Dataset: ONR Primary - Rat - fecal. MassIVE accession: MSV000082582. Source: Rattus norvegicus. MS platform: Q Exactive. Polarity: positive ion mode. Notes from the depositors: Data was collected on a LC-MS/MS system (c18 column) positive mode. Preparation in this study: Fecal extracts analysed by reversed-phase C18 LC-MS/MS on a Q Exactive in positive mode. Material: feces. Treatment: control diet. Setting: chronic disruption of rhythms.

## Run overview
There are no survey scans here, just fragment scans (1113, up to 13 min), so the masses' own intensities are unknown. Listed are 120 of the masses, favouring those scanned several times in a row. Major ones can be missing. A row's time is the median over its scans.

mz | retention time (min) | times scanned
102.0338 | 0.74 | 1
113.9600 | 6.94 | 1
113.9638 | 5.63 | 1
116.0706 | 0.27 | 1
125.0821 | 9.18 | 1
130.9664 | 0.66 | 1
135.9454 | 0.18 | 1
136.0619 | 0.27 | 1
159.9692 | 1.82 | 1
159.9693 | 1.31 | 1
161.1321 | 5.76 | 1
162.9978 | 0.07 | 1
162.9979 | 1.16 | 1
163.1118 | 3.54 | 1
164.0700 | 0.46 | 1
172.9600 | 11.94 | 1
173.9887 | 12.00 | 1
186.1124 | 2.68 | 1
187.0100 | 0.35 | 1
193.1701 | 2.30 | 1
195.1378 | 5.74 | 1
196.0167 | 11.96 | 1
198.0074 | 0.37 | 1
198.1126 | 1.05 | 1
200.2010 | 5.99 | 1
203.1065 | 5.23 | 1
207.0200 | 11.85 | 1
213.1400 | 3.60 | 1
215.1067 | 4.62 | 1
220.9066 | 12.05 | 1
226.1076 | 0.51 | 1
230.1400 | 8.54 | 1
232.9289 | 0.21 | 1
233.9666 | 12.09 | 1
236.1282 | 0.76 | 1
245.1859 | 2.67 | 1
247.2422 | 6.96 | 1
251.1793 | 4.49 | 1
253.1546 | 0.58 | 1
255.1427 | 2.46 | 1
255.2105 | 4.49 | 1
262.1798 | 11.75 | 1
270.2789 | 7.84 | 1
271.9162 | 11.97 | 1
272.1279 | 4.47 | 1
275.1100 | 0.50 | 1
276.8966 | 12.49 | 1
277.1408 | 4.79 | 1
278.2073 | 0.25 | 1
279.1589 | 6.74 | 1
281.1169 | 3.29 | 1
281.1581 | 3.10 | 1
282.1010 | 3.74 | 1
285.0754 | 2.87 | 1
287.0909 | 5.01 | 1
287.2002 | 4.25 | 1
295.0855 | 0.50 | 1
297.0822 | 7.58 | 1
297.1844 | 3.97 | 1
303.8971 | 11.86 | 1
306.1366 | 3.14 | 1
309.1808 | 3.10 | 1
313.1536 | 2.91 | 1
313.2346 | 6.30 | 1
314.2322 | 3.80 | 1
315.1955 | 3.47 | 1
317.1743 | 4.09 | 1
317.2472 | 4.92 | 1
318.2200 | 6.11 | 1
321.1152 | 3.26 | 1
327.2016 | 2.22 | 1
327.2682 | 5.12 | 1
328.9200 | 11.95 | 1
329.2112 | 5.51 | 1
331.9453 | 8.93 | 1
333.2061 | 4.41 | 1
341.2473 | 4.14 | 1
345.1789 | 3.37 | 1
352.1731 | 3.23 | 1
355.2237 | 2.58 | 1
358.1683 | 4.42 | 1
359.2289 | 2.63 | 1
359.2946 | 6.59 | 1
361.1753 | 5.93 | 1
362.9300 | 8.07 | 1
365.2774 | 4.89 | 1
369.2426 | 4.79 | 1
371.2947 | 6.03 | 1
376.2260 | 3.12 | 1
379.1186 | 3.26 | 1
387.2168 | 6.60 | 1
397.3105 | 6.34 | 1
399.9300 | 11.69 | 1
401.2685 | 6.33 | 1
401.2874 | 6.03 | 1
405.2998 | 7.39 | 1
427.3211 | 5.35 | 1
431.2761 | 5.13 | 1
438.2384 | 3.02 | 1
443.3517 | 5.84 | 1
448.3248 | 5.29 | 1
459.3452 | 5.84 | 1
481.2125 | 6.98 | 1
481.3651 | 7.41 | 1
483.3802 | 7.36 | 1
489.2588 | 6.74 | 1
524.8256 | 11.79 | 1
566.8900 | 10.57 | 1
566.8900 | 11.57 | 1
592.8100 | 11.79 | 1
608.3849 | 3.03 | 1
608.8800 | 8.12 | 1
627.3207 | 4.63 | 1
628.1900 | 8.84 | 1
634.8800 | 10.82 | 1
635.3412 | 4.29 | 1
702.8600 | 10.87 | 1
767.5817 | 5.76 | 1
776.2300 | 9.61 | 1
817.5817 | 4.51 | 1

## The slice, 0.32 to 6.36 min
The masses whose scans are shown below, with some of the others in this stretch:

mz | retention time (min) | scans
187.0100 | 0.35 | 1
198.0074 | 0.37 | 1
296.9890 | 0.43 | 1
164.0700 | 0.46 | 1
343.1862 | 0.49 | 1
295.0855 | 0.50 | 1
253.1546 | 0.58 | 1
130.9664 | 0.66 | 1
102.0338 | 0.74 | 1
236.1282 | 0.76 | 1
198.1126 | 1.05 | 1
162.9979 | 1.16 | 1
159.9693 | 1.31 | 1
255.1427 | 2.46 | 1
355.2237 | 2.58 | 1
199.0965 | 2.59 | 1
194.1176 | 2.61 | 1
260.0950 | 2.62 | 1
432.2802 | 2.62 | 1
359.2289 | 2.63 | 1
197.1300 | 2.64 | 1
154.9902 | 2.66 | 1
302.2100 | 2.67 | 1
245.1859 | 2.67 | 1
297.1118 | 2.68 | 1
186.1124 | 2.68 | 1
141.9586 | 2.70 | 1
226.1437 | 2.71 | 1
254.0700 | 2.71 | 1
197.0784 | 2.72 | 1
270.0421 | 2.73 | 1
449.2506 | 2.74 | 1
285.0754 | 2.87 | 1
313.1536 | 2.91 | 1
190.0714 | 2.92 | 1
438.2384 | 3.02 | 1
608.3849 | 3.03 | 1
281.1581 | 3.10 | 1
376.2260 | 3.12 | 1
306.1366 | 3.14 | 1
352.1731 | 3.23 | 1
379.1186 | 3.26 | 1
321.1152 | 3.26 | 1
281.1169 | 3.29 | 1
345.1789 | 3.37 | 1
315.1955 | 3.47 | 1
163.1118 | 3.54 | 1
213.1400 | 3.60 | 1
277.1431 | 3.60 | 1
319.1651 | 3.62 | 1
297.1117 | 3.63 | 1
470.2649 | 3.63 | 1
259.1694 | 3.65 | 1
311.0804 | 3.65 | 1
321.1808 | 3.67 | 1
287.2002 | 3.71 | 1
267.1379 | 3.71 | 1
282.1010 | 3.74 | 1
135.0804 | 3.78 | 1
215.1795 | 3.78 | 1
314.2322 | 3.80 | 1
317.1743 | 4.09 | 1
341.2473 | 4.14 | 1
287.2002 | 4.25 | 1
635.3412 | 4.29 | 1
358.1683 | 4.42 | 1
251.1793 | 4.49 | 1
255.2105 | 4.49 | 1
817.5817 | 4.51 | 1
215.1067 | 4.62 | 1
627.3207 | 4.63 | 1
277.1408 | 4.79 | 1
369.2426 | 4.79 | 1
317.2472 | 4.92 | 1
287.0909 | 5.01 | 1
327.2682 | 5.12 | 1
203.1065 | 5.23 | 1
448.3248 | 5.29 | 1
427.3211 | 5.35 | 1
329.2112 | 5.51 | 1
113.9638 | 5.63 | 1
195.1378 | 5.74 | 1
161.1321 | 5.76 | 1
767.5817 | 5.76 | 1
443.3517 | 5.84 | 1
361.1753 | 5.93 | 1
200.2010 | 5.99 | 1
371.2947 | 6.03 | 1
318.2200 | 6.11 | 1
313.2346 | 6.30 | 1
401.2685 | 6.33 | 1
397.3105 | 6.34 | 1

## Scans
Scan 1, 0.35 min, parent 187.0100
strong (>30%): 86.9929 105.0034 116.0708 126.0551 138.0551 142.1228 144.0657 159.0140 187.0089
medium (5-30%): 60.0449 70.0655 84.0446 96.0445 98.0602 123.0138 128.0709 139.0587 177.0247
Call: Unassigned.

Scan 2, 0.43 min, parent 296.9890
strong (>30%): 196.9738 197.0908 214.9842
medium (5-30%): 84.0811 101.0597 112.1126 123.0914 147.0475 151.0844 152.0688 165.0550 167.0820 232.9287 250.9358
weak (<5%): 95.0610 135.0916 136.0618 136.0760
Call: Low-mass fragments fit 84.0811 C5H10N+.

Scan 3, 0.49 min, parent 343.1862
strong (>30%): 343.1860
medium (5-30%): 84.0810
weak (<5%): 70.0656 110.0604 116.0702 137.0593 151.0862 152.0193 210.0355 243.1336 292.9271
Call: Best ion formula, uncertain: C16H27N2O6+. Estimated probability 0.84.

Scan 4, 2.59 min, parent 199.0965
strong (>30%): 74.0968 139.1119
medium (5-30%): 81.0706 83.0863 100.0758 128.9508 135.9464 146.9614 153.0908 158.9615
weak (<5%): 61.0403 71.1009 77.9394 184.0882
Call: Best ion formula, uncertain: C10H15O4+. This scan alone may not settle the call. Some main peaks are unassigned, so the spectrum may be mixed.

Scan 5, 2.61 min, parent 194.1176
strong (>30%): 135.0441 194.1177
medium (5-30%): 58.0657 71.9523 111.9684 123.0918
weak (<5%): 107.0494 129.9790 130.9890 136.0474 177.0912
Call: Neutral losses: C3H9N to 135.0441. [M]+ of C11H16NO2; a weak lead is (4-carboxyphenyl)methyl-trimethylazanium, C[N+](C)(C)Cc1ccc(C(=O)O)cc1 or something close to it. Estimated probability 0.52.
Possible structures for C11H16NO2 [M]+ (probability): 47% (4-carboxyphenyl)methyl-trimethylazanium, C[N+](C)(C)Cc1ccc(C(=O)O)cc1 | 6% (3-carboxyphenyl)methyl-trimethylazanium, C[N+](C)(C)Cc1cccc(C(=O)O)c1 | 47% something else

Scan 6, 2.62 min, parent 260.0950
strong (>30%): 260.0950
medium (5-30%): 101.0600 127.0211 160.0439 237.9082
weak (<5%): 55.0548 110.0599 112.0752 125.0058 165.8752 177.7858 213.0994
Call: Low-mass fragments fit 101.0600 C5H9O2+, 55.0548 C4H7+.

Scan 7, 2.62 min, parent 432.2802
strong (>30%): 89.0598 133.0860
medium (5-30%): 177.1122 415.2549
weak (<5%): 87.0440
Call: Neutral losses: NH3 to 415.2549. [M+NH4]+ of C18H38O10, probably Nonaethylene glycol, OCCOCCOCCOCCOCCOCCOCCOCCOCCO. Estimated probability 0.88. Class: Organooxygen compounds.
Possible structures for C18H38O10 [M+NH4]+ (probability): 88% Nonaethylene glycol, OCCOCCOCCOCCOCCOCCOCCOCCOCCO | 12% something else

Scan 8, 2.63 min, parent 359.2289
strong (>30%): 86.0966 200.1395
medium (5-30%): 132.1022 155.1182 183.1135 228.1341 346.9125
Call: [M+H]+ of C16H30N4O5; a weak lead is Asn-Leu-Ile, CCC(C)C(NC(=O)C(CC(C)C)NC(=O)C(N)CC(N)=O)C(=O)O or something close to it. Estimated probability 0.52.

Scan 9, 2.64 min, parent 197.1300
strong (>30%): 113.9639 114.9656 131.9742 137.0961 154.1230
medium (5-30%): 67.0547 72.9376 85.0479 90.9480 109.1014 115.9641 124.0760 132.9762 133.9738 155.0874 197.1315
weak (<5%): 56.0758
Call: Low-mass fragments fit 154.1230 C9H16NO+, 137.0961 C9H13O+, 124.0760 C7H10NO+, 109.1014 C8H13+, 67.0547 C5H7+.

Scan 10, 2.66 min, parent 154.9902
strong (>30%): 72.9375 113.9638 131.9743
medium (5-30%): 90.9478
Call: Reads as inorganic or metal-containing ion. Estimated probability 0.80.

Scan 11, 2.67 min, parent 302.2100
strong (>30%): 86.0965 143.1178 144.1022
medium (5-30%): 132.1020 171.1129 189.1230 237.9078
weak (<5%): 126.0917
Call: Low-mass fragments fit 144.1022 C7H14NO2+, 132.1020 C6H14NO2+, 86.0965 C5H12N+. Possible markers: 86.0965 (leucine or isoleucine immonium).

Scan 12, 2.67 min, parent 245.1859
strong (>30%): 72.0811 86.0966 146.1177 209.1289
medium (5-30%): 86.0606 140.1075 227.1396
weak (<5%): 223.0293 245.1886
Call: [M+H]+ of C12H24N2O3; a weak lead is Isoleucylisoleucine, CCC(C)C(N)C(=O)NC(C(=O)O)C(C)CC or something close to it. Estimated probability 0.57.

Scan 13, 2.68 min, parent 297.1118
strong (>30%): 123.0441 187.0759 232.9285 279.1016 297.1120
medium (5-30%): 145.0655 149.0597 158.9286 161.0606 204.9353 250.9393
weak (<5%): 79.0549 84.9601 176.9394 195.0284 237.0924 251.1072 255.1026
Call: Neutral losses: H2O to 279.1016. C18H17O4+; most likely C18H16O4 as [M+H]+. No structure assigned. Estimated probability 0.72.

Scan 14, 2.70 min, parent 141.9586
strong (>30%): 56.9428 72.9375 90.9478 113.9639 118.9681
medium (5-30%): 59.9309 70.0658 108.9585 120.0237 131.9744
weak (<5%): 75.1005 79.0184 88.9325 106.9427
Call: Reads as inorganic or metal-containing ion. Estimated probability 0.80.

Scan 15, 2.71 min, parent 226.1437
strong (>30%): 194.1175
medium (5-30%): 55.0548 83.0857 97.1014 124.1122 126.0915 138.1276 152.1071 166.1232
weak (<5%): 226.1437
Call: Neutral losses: CH4O to 194.1175, C2H4O2 to 166.1232. C12H20NO3+; most likely C12H19NO3 as [M+H]+. No structure assigned. Estimated probability 0.88.

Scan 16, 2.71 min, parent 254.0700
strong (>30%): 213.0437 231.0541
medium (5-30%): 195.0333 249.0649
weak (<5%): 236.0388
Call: Reads as metal adduct ion. Estimated probability 0.73.

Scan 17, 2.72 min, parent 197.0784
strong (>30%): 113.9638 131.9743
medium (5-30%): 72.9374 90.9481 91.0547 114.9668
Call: Reads as inorganic or metal-containing ion. Estimated probability 0.80.

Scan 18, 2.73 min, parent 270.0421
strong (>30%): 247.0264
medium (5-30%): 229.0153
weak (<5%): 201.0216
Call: Reads as iron adduct ion (FeC10H16NO4+). Estimated probability 0.66.

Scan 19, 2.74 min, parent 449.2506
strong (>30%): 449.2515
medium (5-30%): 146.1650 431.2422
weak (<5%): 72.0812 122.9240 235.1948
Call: Best ion formula, uncertain: C23H38NaO7+. This scan alone may not settle the call.

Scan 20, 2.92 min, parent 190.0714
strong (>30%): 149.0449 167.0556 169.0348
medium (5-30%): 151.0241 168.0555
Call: Reads as siloxane background ion. Estimated probability 0.95.

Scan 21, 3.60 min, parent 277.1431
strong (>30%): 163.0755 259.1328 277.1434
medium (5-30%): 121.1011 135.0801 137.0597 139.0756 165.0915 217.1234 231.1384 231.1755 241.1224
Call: The ion is C16H21O4+. Estimated probability 1.00.

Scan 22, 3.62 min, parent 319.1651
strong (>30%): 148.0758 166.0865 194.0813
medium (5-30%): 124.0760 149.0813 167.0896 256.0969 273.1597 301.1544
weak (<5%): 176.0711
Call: C17H23N2O4+; most likely C17H22N2O4 as [M+H]+. No structure assigned. Estimated probability 0.96.

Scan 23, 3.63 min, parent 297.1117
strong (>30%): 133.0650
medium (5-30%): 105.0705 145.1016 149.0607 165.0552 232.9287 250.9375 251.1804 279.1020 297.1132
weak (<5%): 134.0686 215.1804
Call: The ion is C18H17O4+. Estimated probability 1.00.

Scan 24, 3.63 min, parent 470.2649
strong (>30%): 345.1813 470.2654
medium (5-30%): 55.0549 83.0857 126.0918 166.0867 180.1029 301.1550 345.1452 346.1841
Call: The ion is C26H36N3O5+. Possibly formed in the source. Estimated probability 0.90.

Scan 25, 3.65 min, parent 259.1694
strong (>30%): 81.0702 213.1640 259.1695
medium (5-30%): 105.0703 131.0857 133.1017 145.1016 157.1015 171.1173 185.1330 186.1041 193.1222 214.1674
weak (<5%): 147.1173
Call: C17H23O2+; most likely C17H22O2 as [M+H]+. No structure assigned. Estimated probability 0.73.
Possible structures for C17H22O2 [M+H]+ (probability): 13% C=C1CCC2C(OC(=O)C23CC3C)C2C(=C)CCC12 | 4% C=C1CCC2C(=CCC)C(=O)OC2C2C(=C)CCC12 | 83% something else

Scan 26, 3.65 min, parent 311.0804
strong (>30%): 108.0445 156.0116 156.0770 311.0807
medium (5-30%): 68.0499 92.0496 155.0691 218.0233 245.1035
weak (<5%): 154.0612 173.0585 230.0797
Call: C12H14N4O4S, seen as [M+H]+. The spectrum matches Sulfadimethoxine, COc1cc(NS(=O)(=O)c2ccc(N)cc2)nc(OC)n1 (MSI level 2). Could also be Sulfadoxine (COc1ncnc(NS(=O)(=O)c2ccc(N)cc2)c1OC).

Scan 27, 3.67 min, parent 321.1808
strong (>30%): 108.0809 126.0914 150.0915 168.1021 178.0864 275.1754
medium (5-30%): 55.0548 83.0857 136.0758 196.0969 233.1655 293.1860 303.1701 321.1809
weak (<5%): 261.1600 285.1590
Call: C17H25N2O4+; most likely C17H24N2O4 as [M+H]+. No structure assigned. Estimated probability 0.92.

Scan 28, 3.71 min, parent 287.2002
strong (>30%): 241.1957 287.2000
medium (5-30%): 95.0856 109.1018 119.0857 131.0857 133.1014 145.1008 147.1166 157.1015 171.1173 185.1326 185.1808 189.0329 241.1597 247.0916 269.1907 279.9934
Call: The ion is C19H27O2+. Estimated probability 0.99.
Possible structures for C19H26O2 [M+H]+ (probability): 5% C=CC1(C)CCC2C(=C3CC4C(C)(C(=O)O)CCCC324)C1 | 5% CC(C)C1=CC2=CCC3C(=CCCC3(C)C(=O)O)C2CC1 | 5% C=C1CC23CC1CCC2C12CCCC(C)(C(=O)OC1)C2C3 (in silico) | 3% C=C=CCCC1C(=O)OCC2C(=C)CCC=C(C)CCC21 | 82% something else

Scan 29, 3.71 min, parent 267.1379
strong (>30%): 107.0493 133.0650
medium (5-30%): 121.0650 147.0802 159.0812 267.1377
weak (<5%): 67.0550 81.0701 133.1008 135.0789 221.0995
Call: The ion is C18H19O2+. Estimated probability 1.00.

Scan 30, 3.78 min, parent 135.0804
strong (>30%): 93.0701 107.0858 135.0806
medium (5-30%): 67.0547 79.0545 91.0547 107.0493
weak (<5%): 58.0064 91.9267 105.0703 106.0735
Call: The ion is C9H11O+. Estimated probability 1.00.

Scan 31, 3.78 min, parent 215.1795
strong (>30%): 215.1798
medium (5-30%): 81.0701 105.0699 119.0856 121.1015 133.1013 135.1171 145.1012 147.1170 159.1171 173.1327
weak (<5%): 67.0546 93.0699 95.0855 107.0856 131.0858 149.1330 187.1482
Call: The ion is C16H23+. Estimated probability 1.00.

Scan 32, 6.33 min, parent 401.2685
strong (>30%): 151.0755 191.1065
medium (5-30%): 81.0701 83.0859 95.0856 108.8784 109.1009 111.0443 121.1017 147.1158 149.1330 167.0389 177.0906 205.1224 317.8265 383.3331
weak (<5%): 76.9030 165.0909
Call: [M+H]+ of C25H36O4; best candidate, uncertain: 11'-carboxy-gamma-tocotrienol, CC(=CCCC1(C)CCc2cc(O)c(C)c(C)c2O1)CCC=C(C)CCC(=O)O. Estimated probability 0.55. Class: Prenol lipids.
Possible structures for C25H36O4 [M+H]+ (probability): 55% 11'-carboxy-gamma-tocotrienol, CC(=CCCC1(C)CCc2cc(O)c(C)c(C)c2O1)CCC=C(C)CCC(=O)O | 45% something else

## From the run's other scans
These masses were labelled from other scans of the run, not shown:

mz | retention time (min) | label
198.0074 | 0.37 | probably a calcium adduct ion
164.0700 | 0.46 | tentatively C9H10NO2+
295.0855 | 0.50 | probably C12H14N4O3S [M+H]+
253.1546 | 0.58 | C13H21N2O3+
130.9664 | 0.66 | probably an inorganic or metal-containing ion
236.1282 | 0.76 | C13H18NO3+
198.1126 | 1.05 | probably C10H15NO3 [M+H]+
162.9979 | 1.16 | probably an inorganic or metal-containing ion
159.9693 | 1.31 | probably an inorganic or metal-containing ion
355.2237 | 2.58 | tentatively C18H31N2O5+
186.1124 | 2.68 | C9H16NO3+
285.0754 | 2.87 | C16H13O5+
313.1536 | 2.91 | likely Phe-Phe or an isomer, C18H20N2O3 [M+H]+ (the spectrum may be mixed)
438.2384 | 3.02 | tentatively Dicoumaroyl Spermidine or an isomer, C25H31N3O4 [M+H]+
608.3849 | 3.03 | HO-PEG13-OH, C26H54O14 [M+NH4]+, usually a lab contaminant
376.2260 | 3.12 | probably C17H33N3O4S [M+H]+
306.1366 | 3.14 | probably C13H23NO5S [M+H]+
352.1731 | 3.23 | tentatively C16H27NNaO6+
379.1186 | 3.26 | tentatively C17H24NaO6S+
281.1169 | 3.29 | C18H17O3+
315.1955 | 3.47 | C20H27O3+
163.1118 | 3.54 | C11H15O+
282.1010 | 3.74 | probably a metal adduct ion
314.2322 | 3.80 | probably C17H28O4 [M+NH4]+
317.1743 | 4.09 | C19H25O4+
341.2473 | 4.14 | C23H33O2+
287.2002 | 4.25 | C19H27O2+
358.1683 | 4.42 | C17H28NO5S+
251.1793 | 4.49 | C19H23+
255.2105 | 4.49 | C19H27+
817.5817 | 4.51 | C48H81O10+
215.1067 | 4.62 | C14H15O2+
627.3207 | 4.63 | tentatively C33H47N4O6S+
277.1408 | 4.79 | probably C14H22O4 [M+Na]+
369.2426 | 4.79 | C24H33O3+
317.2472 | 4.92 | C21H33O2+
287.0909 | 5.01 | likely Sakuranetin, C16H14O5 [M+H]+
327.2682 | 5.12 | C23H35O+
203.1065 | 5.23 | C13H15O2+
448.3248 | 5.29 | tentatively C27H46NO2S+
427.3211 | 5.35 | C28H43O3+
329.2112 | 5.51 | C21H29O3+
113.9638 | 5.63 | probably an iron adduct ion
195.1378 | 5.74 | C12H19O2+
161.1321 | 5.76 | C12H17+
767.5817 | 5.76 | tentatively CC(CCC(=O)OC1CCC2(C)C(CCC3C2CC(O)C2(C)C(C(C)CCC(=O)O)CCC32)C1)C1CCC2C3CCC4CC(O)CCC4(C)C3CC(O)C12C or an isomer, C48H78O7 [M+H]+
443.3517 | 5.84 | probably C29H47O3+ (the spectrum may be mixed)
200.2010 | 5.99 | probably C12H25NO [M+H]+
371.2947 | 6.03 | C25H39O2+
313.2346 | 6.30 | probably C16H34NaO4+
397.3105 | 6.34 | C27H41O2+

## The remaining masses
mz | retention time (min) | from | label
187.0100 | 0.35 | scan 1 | unlabelled
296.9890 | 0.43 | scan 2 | unlabelled
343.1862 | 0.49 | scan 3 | tentatively C16H27N2O6+
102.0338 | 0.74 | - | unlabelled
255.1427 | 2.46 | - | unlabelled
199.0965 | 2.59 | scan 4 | tentatively C10H15O4+ (the spectrum may be mixed)
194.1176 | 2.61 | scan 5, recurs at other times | tentatively (4-carboxyphenyl)methyl-trimethylazanium or an isomer, C11H16NO2 [M]+, usually a lab contaminant (perhaps background, or a peak's tail)
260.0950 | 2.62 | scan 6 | unlabelled
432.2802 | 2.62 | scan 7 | likely Nonaethylene glycol, C18H38O10 [M+NH4]+, usually a lab contaminant
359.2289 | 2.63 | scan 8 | tentatively Asn-Leu-Ile or an isomer, C16H30N4O5 [M+H]+
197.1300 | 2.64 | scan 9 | unlabelled
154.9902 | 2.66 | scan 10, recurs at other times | probably an inorganic or metal-containing ion (perhaps background, or a peak's tail)
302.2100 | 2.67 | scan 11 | unlabelled
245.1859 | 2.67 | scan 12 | tentatively Isoleucylisoleucine or an isomer, C12H24N2O3 [M+H]+
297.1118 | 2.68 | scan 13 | probably C18H16O4 [M+H]+
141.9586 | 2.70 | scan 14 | probably an inorganic or metal-containing ion
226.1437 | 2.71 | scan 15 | probably C12H19NO3 [M+H]+
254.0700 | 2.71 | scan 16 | probably a metal adduct ion
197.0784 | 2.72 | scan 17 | probably an inorganic or metal-containing ion
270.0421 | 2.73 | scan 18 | probably an iron adduct ion
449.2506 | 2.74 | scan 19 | tentatively C23H38NaO7+
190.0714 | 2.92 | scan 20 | probably a siloxane background ion
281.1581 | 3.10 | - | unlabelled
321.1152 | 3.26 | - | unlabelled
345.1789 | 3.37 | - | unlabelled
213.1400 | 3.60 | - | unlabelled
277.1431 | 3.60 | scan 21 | C16H21O4+
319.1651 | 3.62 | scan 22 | probably C17H22N2O4 [M+H]+
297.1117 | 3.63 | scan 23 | C18H17O4+
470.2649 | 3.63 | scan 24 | probably C26H36N3O5+
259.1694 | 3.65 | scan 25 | probably C17H22O2 [M+H]+
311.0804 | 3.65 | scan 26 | putatively Sulfadimethoxine or an isomer, C12H14N4O4S [M+H]+, often an added standard
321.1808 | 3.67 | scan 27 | probably C17H24N2O4 [M+H]+
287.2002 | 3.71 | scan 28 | C19H27O2+
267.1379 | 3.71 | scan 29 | C18H19O2+
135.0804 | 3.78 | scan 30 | C9H11O+
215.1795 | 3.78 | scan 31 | C16H23+
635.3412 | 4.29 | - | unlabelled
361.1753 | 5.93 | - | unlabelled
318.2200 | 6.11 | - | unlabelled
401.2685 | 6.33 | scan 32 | tentatively 11'-carboxy-gamma-tocotrienol, C25H36O4 [M+H]+